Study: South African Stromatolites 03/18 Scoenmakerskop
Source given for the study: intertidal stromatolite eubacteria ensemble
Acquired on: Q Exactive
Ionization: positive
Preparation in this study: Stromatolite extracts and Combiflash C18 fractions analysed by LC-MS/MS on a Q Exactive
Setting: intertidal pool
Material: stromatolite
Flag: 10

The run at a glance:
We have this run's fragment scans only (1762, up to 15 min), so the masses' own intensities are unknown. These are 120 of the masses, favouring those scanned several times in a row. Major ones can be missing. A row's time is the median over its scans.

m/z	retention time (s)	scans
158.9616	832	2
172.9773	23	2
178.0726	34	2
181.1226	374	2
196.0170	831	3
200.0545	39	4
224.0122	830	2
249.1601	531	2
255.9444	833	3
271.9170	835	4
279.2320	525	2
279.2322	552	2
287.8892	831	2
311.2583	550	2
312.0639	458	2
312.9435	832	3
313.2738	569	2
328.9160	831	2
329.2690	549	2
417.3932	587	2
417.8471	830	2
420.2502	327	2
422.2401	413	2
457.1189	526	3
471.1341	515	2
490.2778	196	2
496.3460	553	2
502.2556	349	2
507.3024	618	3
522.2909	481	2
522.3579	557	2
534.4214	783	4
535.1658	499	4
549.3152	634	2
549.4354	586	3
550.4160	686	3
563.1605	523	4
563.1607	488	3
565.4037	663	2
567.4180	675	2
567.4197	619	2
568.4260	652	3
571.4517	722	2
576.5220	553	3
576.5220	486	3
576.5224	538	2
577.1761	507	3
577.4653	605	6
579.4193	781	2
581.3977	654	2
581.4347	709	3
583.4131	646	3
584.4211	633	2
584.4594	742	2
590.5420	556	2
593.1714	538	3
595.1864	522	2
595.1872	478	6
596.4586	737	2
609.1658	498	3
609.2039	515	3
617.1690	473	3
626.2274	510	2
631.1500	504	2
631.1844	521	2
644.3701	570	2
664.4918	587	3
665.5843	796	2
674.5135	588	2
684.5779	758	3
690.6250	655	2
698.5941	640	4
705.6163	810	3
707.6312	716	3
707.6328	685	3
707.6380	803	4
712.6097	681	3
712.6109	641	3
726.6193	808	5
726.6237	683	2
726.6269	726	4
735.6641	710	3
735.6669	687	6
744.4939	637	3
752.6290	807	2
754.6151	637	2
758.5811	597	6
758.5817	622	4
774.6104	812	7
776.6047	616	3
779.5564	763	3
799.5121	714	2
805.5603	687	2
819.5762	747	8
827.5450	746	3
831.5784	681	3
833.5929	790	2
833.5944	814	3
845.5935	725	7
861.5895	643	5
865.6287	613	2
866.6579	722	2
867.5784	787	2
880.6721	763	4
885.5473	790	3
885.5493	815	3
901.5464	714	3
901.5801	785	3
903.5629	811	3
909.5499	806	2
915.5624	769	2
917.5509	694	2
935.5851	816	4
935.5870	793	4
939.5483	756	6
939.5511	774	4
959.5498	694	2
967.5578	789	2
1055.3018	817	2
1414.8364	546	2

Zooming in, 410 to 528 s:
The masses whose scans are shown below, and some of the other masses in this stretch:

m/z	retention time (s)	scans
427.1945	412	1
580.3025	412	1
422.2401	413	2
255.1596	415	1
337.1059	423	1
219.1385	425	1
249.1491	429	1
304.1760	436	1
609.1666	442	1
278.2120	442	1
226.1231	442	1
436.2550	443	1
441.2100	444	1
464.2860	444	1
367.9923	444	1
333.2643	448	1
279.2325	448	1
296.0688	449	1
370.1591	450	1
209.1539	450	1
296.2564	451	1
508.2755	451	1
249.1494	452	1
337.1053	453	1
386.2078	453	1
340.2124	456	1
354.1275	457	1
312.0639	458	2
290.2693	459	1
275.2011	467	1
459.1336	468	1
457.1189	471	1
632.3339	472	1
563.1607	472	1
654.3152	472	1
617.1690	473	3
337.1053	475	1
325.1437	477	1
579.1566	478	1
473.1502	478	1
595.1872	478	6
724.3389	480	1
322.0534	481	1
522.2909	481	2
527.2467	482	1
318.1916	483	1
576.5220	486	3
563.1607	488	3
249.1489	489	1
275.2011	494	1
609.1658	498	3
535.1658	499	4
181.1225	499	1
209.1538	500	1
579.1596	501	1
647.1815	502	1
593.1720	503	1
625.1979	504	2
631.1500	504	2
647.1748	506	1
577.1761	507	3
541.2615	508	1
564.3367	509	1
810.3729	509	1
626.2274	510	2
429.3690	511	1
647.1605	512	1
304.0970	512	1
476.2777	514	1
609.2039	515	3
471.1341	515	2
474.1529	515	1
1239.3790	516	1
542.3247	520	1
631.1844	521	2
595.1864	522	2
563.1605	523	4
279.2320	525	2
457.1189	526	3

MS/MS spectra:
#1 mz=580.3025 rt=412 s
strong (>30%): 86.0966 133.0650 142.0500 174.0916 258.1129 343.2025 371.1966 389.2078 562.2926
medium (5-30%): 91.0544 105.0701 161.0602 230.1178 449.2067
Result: C32H42N3O7+; most likely C32H41N3O7 as [M+H]+. No structure assigned. (p = 0.85). Likely class: Carboxylic acids and derivatives.
Peak assignments:
  562.2926 C32H40N3O6+ (H2O lost)
  449.2067 C26H29N2O5+
  389.2078 C21H29N2O5+
  371.1966 C21H27N2O4+
  343.2025 C20H27N2O3+
  258.1129 C15H16NO3+
  230.1178 C14H16NO2+
  174.0916 C11H12NO+
  161.0602 C10H9O2+
  142.0500 C6H8NO3+
  133.0650 C9H9O+
  105.0701 C8H9+
  91.0544 C7H7+
  86.0966 C5H12N+

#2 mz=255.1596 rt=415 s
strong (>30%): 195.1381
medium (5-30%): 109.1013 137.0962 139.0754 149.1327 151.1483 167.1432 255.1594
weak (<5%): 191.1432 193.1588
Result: The ion is C14H23O4+. (p = 0.99).
Peak assignments:
  255.1594 C14H23O4+ (precursor)
  195.1381 C12H19O2+ (C2H4O2 lost)
  193.1588 C13H21O+ (CH2O3 lost)
  191.1432 C13H19O+ (CH2O2 + H2O lost)
  167.1432 C11H19O+ (C3H4O3 lost)
  151.1483 C11H19+
  149.1327 C11H17+
  139.0754 C8H11O2+
  137.0962 C9H13O+
  109.1013 C8H13+

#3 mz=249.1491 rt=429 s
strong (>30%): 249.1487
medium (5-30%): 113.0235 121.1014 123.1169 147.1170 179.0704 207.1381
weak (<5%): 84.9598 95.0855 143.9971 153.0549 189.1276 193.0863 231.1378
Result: The ion is C15H21O3+. (p = 1.00).
Peak assignments:
  249.1487 C15H21O3+ (precursor)
  231.1378 C15H19O2+ (H2O lost)
  207.1381 C13H19O2+ (C2H2O lost)
  193.0863 C11H13O3+ (C4H8 lost)
  189.1276 C13H17O+ (C2H4O2 lost)
  179.0704 C10H11O3+ (C5H10 lost)
  153.0549 C8H9O3+ (C7H12 lost)
  147.1170 C11H15+
  123.1169 C9H15+
  121.1014 C9H13+
  113.0235 C5H5O3+
  95.0855 C7H11+

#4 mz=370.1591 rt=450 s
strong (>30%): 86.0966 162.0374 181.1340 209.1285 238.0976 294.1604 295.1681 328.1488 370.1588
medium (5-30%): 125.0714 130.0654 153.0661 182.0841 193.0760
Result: Precursor loses C2H2O to 328.1488. Ranked ion formulas (unconfirmed): C20H24N3O2S+ 0.85. Top candidate: [M+H]+ of C20H23N3O2S. Assuming C20H24N3O2S+: peaks explained: 328.1488 C18H22N3OS+, 294.1604 C18H20N3O+, 238.0976 C14H12N3O+, 209.1285 C11H17N2O2+, 193.0760 C13H9N2+, 181.1340 C10H17N2O+, 162.0374 C9H8NS+, 153.0661 C7H9N2O2+, 130.0654 C9H8N+, 125.0714 C6H9N2O+, 86.0966 C5H12N+.

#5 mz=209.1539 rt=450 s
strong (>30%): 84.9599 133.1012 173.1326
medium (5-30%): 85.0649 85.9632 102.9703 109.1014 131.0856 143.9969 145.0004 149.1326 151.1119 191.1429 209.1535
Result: The ion is C13H21O2+. This scan alone may not settle the call. (p = 0.97).
Peak assignments:
  209.1535 C13H21O2+ (precursor)
  191.1429 C13H19O+ (H2O lost)
  173.1326 C13H17+ (2 H2O lost)
  151.1119 C10H15O+ (C3H6O lost)
  149.1326 C11H17+ (C2H4O2 lost)
  133.1012 C10H13+ (C3H8O2 lost)
  131.0856 C10H11+
  109.1014 C8H13+
  85.0649 C5H9O+

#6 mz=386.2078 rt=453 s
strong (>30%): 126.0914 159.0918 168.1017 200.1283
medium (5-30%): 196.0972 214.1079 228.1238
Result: Ion formula probably C21H28N3O4+. (p = 0.51).
Peak assignments:
  228.1238 C11H18NO4+
  214.1079 C10H16NO4+
  200.1283 C10H18NO3+
  196.0972 C10H14NO3+
  168.1017 C9H14NO2+
  159.0918 C10H11N2+
  126.0914 C7H12NO+

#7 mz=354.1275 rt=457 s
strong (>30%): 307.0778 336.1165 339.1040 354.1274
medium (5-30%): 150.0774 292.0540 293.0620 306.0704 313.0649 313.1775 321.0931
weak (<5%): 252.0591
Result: C19H20N3O2S+; most likely C19H19N3O2S as [M+H]+. No structure assigned. (p = 0.75).
Peak assignments:
  354.1274 C19H20N3O2S+ (precursor)
  339.1040 C18H17N3O2S+•
  336.1165 C19H18N3OS+ (H2O lost)
  321.0931 C18H15N3OS+•
  306.0704 C17H12N3OS+
  293.0620 C16H11N3OS+•
  292.0540 C16H10N3OS+
  252.0591 C14H10N3S+

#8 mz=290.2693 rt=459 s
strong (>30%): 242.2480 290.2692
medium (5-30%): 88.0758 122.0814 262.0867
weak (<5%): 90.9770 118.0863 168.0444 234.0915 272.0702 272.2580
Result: C16H36NO3+; most likely C16H35NO3 as [M+H]+. No structure assigned. (p = 0.77). Likely class: Organonitrogen compounds.
Peak assignments:
  290.2692 C16H36NO3+ (precursor)
  272.2580 C16H34NO2+ (H2O lost)
  242.2480 C15H32NO+ (CH4O2 lost)
  122.0814 C4H12NO3+
  118.0863 C5H12NO2+
  88.0758 C4H10NO+

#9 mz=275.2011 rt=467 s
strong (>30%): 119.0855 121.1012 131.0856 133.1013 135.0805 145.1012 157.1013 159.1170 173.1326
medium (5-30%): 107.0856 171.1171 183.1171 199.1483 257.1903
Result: The ion is C18H27O2+. (p = 1.00). Likely class: Prenol lipids.
Peak assignments:
  257.1903 C18H25O+ (H2O lost)
  199.1483 C15H19+ (C3H8O2 lost)
  173.1326 C13H17+
  171.1171 C13H15+
  159.1170 C12H15+
  157.1013 C12H13+
  145.1012 C11H13+
  135.0805 C9H11O+
  133.1013 C10H13+
  131.0856 C10H11+
  121.1012 C9H13+
  119.0855 C9H11+
  107.0856 C8H11+

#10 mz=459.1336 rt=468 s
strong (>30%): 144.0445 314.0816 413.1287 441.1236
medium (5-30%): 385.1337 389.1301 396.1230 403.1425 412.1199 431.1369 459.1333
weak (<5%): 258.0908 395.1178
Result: Precursor loses H2O to 441.1236, CH2O2 to 413.1287, C2H2O3 to 385.1337. Ranked ion formulas (unconfirmed): C21H23N4O6S+ 0.42.

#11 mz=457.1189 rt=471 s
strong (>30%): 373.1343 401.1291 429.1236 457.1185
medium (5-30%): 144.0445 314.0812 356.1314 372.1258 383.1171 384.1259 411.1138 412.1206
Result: C29H17N2O4+; most likely C29H16N2O4 as [M+H]+. No structure assigned. (p = 0.81).
Peak assignments:
  457.1185 C29H17N2O4+ (precursor)
  429.1236 C28H17N2O3+ (CO lost)
  411.1138 C28H15N2O2+ (CH2O2 lost)
  401.1291 C27H17N2O2+ (C2O2 lost)
  383.1171 C27H15N2O+ (C2H2O3 lost)
  373.1343 C26H17N2O+ (C3O3 lost)
  372.1258 C26H16N2O+•
  314.0812 C20H12NO3+
  144.0445 C9H6NO+

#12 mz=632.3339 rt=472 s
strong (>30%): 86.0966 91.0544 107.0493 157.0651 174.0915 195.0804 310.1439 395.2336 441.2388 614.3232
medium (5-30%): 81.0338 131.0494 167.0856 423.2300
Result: Precursor loses H2O to 614.3232. Ranked ion formulas (unconfirmed): C34H51NO8P+ 0.64; C36H46N3O7+ 0.35. Top candidate: [M+H]+ of C34H50NO8P. Assuming C34H51NO8P+: fragment formulas: 614.3232 C34H49NO7P+, 441.2388 C23H38O6P+, 423.2300 C23H36O5P+, 395.2336 C22H36O4P+, 310.1439 C19H20NO3+, 195.0804 C14H11O+, 174.0915 C11H12NO+, 167.0856 C13H11+, 157.0651 C11H9O+, 131.0494 C9H7O+, 107.0493 C7H7O+, 91.0544 C7H7+, 86.0966 C5H12N+, 81.0338 C5H5O+.

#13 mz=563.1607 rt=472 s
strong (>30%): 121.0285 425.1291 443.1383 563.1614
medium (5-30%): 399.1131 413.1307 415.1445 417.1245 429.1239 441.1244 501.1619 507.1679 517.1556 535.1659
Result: Ion formula probably C36H23N2O5+. (p = 0.70).
Peak assignments:
  563.1614 C36H23N2O5+ (precursor)
  535.1659 C35H23N2O4+ (CO lost)
  517.1556 C35H21N2O3+ (CH2O2 lost)
  501.1619 C35H21N2O2+ (CH2O3 lost)
  443.1383 C29H19N2O3+
  441.1244 C29H17N2O3+
  429.1239 C28H17N2O3+
  425.1291 C29H17N2O2+
  417.1245 C27H17N2O3+
  415.1445 C28H19N2O2+
  413.1307 C28H17N2O2+
  399.1131 C27H15N2O2+
  121.0285 C7H5O2+

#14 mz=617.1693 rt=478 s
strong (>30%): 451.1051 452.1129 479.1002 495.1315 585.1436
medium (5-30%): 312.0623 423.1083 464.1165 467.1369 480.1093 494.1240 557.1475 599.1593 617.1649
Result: Ion formula probably C37H26N2NaO6+. This scan alone may not settle the call. (p = 0.73).
Peak assignments:
  617.1649 C37H26N2NaO6+ (precursor)
  599.1593 C37H24N2NaO5+ (H2O lost)
  585.1436 C36H22N2NaO5+ (CH4O lost)
  557.1475 C35H22N2NaO4+ (C2H4O2 lost)
  495.1315 C30H20N2NaO4+
  494.1240 C30H19N2NaO4+•
  479.1002 C29H16N2NaO4+
  467.1369 C29H20N2NaO3+
  451.1051 C28H16N2NaO3+
  312.0623 C18H11NNaO3+

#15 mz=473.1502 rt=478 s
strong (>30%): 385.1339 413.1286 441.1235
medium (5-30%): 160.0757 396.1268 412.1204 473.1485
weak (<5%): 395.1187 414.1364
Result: Precursor loses CH4O to 441.1235, C2H4O2 to 413.1286. Ranked ion formulas (unconfirmed): C30H21N2O4+ 0.39.

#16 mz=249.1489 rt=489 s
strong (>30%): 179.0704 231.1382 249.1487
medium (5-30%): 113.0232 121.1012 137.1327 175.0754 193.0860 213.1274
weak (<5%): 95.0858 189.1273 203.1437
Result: C15H21O3+; most likely C15H20O3 as [M+H]+. No structure assigned. (p = 0.77).
Peak assignments:
  249.1487 C15H21O3+ (precursor)
  231.1382 C15H19O2+ (H2O lost)
  213.1274 C15H17O+ (2 H2O lost)
  203.1437 C14H19O+ (CH2O2 lost)
  193.0860 C11H13O3+ (C4H8 lost)
  189.1273 C13H17O+ (C2H4O2 lost)
  179.0704 C10H11O3+ (C5H10 lost)
  175.0754 C11H11O2+ (C4H10O lost)
  137.1327 C10H17+
  121.1012 C9H13+
  113.0232 C5H5O3+
  95.0858 C7H11+

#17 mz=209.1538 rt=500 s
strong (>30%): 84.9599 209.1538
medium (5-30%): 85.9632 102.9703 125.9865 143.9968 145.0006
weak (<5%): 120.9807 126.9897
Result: Ion formula probably C13H21O2+. This spectrum alone may not be enough to confirm it.

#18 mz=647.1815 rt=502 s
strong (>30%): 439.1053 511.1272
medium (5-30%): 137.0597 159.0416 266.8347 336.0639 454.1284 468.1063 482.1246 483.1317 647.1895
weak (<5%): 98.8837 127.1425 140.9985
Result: C38H28N2NaO7+; most likely C38H28N2O7 as [M+Na]+. No structure assigned. This ion alone may not settle the call. (p = 0.85).
Peak assignments:
  483.1317 C29H20N2NaO4+
  482.1246 C28H20NO7+
  439.1053 C27H16N2NaO3+
  336.0639 C20H11NNaO3+
  159.0416 C8H8NaO2+
  137.0597 C8H9O2+

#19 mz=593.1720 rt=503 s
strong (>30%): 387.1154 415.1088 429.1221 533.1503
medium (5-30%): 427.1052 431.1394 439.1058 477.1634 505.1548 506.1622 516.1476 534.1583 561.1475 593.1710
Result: Ion formula probably C37H25N2O6+. (p = 0.77).
Peak assignments:
  593.1710 C37H25N2O6+ (precursor)
  561.1475 C36H21N2O5+ (CH4O lost)
  534.1583 C35H22N2O4+•
  533.1503 C35H21N2O4+ (C2H4O2 lost)
  505.1548 C34H21N2O3+ (C3H4O3 lost)
  439.1058 C26H17NO6+•
  431.1394 C28H19N2O3+
  429.1221 C28H17N2O3+
  427.1052 C25H17NO6+•
  415.1088 C27H15N2O3+

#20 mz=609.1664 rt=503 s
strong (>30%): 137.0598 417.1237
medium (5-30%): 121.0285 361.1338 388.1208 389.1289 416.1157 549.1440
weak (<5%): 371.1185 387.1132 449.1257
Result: Ranked ion formulas (unconfirmed): C37H25N2O7+ 0.18.

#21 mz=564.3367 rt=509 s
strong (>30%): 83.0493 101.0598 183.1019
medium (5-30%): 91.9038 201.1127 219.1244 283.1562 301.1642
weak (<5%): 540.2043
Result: By mass alone: 101.0598 C5H9O2+, 83.0493 C5H7O+. Ranked ion formulas (unconfirmed): C27H50NO11+ 0.17.

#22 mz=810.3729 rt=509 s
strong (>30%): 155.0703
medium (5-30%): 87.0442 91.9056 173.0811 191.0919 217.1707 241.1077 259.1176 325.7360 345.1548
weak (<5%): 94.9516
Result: [M+NH4]+ of C36H56O19; a weak lead is CC(O)CC(=O)OC(C)CC(=O)OC(C)CC(=O)OC(C)CC(=O)OC(C)CC(=O)OC(C)CC(=O)OC(C)CC(=O)OC(C)CC(=O)OC(C)CC(=O)O or something close to it. (p = 0.52). Likely class: Carboxylic acids and derivatives.
Peak assignments:
  345.1548 C16H25O8+
  259.1176 C12H19O6+
  241.1077 C12H17O5+
  191.0919 C8H15O5+
  173.0811 C8H13O4+
  155.0703 C8H11O3+
  87.0442 C4H7O2+
Chance of each structure for C36H56O19 [M+NH4]+:
  CC(O)CC(=O)OC(C)CC(=O)OC(C)CC(=O)OC(C)CC(=O)OC(C)CC(=O)OC(C)CC(=O)OC(C)CC(=O)OC(C)CC(=O)OC(C)CC(=O)O 44%
  something else 56%

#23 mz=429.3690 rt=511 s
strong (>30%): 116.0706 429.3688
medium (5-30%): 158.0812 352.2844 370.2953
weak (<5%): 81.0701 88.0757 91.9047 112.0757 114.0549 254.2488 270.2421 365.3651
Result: Ion formula probably C24H49N2O4+. (p = 0.69). Likely class: Carboxylic acids and derivatives.
Peak assignments:
  429.3688 C24H49N2O4+ (precursor)
  370.2953 C21H40NO4+ (C3H9N lost)
  352.2844 C21H38NO3+
  270.2421 C16H32NO2+
  254.2488 C16H32NO+
  158.0812 C7H12NO3+
  116.0706 C5H10NO2+
  114.0549 C5H8NO2+
  112.0757 C6H10NO+
  88.0757 C4H10NO+
  81.0701 C6H9+

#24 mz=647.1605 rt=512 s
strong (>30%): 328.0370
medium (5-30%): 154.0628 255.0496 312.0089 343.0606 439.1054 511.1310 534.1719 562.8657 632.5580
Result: Ranked ion formulas (unconfirmed): C28H32NaO16+ 0.36.

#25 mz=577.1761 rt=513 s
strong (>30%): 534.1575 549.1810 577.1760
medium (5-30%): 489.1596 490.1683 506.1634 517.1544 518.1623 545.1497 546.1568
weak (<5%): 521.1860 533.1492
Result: Precursor loses CO to 549.1810, CH4O to 545.1497, C2H4O2 to 517.1544. Ranked ion formulas (unconfirmed): C24H33O16+ 0.84. Top candidate: [M+H]+ of C24H32O16. Assuming C24H33O16+: assigned ions: 549.1810 C23H33O15+, 545.1497 C23H29O15+, 533.1492 C22H29O15+, 521.1860 C22H33O14+, 517.1544 C22H29O14+, 489.1596 C21H29O13+.

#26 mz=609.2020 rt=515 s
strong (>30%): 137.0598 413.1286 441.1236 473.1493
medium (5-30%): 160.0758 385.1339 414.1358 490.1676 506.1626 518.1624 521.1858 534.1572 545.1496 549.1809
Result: [M+H]+ of C38H28N2O6; a weak lead is COC(c1ccc(O)cc1)C1(OC)C(=O)C(=C2C(=O)C(=Cc3ccc(O)cc3)c3[nH]c4ccccc4c32)c2c1[nH]c1ccccc21 or something close to it. (p = 0.51).
Peak assignments:
  549.1809 C36H25N2O4+ (C2H4O2 lost)
  545.1496 C36H21N2O4+
  521.1858 C35H25N2O3+ (C3H4O3 lost)
  490.1676 C34H22N2O2+•
  473.1493 C30H21N2O4+
  441.1236 C29H17N2O3+
  414.1358 C25H20NO5+
  413.1286 C28H17N2O2+
  385.1339 C27H17N2O+
  160.0758 C10H10NO+
  137.0598 C8H9O2+
Chance of each structure for C38H28N2O6 [M+H]+:
  COC(c1ccc(O)cc1)C1(OC)C(=O)C(=C2C(=O)C(=Cc3ccc(O)cc3)c3[nH]c4ccccc4c32)c2c1[nH]c1ccccc21 30%
  something else 70%

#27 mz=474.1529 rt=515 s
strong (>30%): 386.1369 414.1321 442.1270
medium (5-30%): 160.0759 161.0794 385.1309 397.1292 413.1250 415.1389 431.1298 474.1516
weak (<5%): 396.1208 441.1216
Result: Precursor loses CH4O to 442.1270, C2H4O2 to 414.1321.

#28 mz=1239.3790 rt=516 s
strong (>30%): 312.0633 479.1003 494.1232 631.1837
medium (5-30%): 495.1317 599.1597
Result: Elutes with scan 26, and the two masses fit one molecule, C38H28N2O6, as [M+H]+ there and [2M+Na]+ here. So this ion is probably C76H56N4NaO12+.
Peak assignments:
  312.0633 C18H11NNaO3+

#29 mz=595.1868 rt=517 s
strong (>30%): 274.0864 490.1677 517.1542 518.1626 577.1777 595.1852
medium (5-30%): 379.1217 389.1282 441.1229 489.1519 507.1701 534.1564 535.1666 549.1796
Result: C37H27N2O6+; most likely C37H26N2O6 as [M+H]+. No structure assigned. (p = 0.86). Likely class: Indoles and derivatives.
Peak assignments:
  595.1852 C37H27N2O6+ (precursor)
  577.1777 C37H25N2O5+ (H2O lost)
  549.1796 C36H25N2O4+ (CH2O2 lost)
  535.1666 C35H23N2O4+ (C2H4O2 lost)
  534.1564 C35H22N2O4+•
  517.1542 C35H21N2O3+ (C2H6O3 lost)
  507.1701 C34H23N2O3+ (C3H4O3 lost)
  490.1677 C34H22N2O2+•
  441.1229 C29H17N2O3+
  389.1282 C26H17N2O2+
  379.1217 C28H15N2+
  274.0864 C18H12NO2+

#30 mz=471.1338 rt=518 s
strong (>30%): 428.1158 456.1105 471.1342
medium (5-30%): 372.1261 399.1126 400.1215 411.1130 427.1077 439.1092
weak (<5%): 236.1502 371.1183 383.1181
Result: Precursor loses C2H4O2 to 411.1130. Ranked ion formulas (unconfirmed): C21H29O8P2+ 0.35; C17H27O15+ 0.22; C30H19N2O4+ 0.20.

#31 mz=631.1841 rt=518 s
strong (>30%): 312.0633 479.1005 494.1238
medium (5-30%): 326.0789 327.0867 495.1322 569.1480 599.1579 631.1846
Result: C38H28N2NaO6+; most likely C38H28N2O6 as [M+Na]+. No structure assigned. This ion alone may not settle the call. (p = 0.86).
Peak assignments:
  631.1846 C38H28N2NaO6+ (precursor)
  599.1579 C37H24N2NaO5+ (CH4O lost)
  494.1238 C30H19N2NaO4+•
  479.1005 C29H16N2NaO4+
  327.0867 C18H15O6+
  326.0789 C19H13NNaO3+
  312.0633 C18H11NNaO3+

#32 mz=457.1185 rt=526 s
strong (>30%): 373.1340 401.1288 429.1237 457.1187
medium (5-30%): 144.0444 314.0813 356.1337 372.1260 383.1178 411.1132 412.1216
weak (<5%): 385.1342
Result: C29H17N2O4+; most likely C29H16N2O4 as [M+H]+. No structure assigned. (p = 0.81).
Peak assignments:
  457.1187 C29H17N2O4+ (precursor)
  429.1237 C28H17N2O3+ (CO lost)
  411.1132 C28H15N2O2+ (CH2O2 lost)
  401.1288 C27H17N2O2+ (C2O2 lost)
  385.1342 C27H17N2O+ (C2O3 lost)
  383.1178 C27H15N2O+ (C2H2O3 lost)
  373.1340 C26H17N2O+ (C3O3 lost)
  372.1260 C26H16N2O+•
  314.0813 C20H12NO3+
  144.0444 C9H6NO+

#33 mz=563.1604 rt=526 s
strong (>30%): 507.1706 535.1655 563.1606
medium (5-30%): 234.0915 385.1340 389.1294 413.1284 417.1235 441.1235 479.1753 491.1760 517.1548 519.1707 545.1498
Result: Ion formula probably C36H23N2O5+. (p = 0.62).
Peak assignments:
  563.1606 C36H23N2O5+ (precursor)
  545.1498 C36H21N2O4+ (H2O lost)
  535.1655 C35H23N2O4+ (CO lost)
  519.1707 C35H23N2O3+ (CO2 lost)
  517.1548 C35H21N2O3+ (CH2O2 lost)
  507.1706 C34H23N2O3+ (C2O2 lost)
  491.1760 C34H23N2O2+ (C2O3 lost)
  479.1753 C33H23N2O2+ (C3O3 lost)
  441.1235 C29H17N2O3+
  417.1235 C27H17N2O3+
  413.1284 C28H17N2O2+
  389.1294 C26H17N2O2+
  385.1340 C27H17N2O+
  234.0915 C16H12NO+

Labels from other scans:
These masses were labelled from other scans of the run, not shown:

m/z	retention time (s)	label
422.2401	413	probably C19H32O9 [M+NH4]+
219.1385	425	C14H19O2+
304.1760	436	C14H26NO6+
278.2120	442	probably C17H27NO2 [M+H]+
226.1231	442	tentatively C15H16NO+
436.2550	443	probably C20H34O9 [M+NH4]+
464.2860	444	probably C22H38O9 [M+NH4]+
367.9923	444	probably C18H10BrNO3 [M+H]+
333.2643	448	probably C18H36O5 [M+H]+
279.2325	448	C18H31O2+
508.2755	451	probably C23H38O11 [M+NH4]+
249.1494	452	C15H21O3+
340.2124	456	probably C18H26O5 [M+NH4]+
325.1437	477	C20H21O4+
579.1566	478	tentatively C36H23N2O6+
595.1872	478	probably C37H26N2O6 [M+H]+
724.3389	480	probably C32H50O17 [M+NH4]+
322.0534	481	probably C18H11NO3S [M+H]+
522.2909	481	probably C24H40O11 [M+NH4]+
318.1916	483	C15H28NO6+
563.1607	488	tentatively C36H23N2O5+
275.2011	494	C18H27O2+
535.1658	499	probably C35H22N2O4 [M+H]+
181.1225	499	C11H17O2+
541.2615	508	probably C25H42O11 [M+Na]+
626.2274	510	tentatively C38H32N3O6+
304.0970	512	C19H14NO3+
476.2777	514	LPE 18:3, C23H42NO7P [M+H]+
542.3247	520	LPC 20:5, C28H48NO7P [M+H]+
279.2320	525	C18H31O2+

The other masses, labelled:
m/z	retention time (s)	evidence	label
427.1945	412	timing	probably [M+Na]+ of the molecule that gives 422.2401 (C19H32O9)
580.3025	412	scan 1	probably C32H41N3O7 [M+H]+
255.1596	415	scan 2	C14H23O4+
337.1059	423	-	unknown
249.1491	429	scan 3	C15H21O3+
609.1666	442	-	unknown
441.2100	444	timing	probably [M+Na]+ of the molecule that gives 436.2550 (C20H34O9)
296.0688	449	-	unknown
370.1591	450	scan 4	unknown
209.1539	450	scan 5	probably C13H21O2+
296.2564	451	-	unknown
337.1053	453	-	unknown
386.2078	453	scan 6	tentatively C21H28N3O4+
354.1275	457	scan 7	probably C19H19N3O2S [M+H]+
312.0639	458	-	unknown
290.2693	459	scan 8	probably C16H35NO3 [M+H]+
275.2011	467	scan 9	C18H27O2+
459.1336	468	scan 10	unknown
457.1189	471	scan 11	probably C29H16N2O4 [M+H]+
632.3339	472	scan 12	unknown
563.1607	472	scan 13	tentatively C36H23N2O5+
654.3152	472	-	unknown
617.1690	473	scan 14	tentatively C37H26N2NaO6+
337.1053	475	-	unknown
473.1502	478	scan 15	unknown
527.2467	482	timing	probably [M+Na]+ of the molecule that gives 522.2909 (C24H40O11)
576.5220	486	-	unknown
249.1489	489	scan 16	probably C15H20O3 [M+H]+
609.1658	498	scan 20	unknown
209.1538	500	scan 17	tentatively C13H21O2+
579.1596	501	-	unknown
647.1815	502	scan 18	probably C38H28N2O7 [M+Na]+
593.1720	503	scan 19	tentatively C37H25N2O6+
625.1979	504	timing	probably [M+H]+ of the molecule that gives 647.1815 (C38H28N2O7)
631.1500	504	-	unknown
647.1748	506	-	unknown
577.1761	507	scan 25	unknown
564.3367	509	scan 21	unknown
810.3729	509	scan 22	tentatively CC(O)CC(=O)OC(C)CC(=O)OC(C)CC(=O)OC(C)CC(=O)OC(C)CC(=O)OC(C)CC(=O)OC(C)CC(=O)OC(C)CC(=O)OC(C)CC(=O)O or an isomer, C36H56O19 [M+NH4]+, usually a lab contaminant
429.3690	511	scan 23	tentatively C24H49N2O4+
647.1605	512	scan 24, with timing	probably [M+K]+ of the molecule that gives 609.2039 (C38H28N2O6)
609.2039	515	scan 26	tentatively COC(c1ccc(O)cc1)C1(OC)C(=O)C(=C2C(=O)C(=Cc3ccc(O)cc3)c3[nH]c4ccccc4c32)c2c1[nH]c1ccccc21 or an isomer, C38H28N2O6 [M+H]+
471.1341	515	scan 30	unknown
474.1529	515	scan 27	unknown
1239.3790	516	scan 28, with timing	probably [2M+Na]+ of the molecule that gives 609.2039 (C38H28N2O6)
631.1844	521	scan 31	probably C38H28N2O6 [M+Na]+
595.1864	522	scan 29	probably C37H26N2O6 [M+H]+
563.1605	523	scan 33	tentatively C36H23N2O5+
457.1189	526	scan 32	probably C29H16N2O4 [M+H]+

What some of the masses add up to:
- At 413 s, 2 masses probably come from one molecule, C19H32O9: 422.2401 [M+NH4]+ and 427.1945 [M+Na]+.
- At 443 s, 2 masses probably come from one molecule, C20H34O9: 436.2550 [M+NH4]+ and 441.2100 [M+Na]+.
- At 481 s, 2 masses probably come from one molecule, C24H40O11: 522.2909 [M+NH4]+ and 527.2467 [M+Na]+.
- At 502 s, 2 masses probably come from one molecule, C38H28N2O7: 647.1815 [M+Na]+ and 625.1979 [M+H]+.
- At 515 s, 3 masses probably come from one molecule, tentatively COC(c1ccc(O)cc1)C1(OC)C(=O)C(=C2C(=O)C(=Cc3ccc(O)cc3)c3[nH]c4ccccc4c32)c2c1[nH]c1ccccc21 or an isomer (C38H28N2O6): 609.2039 [M+H]+, 647.1605 [M+K]+ and 1239.3790 [2M+Na]+.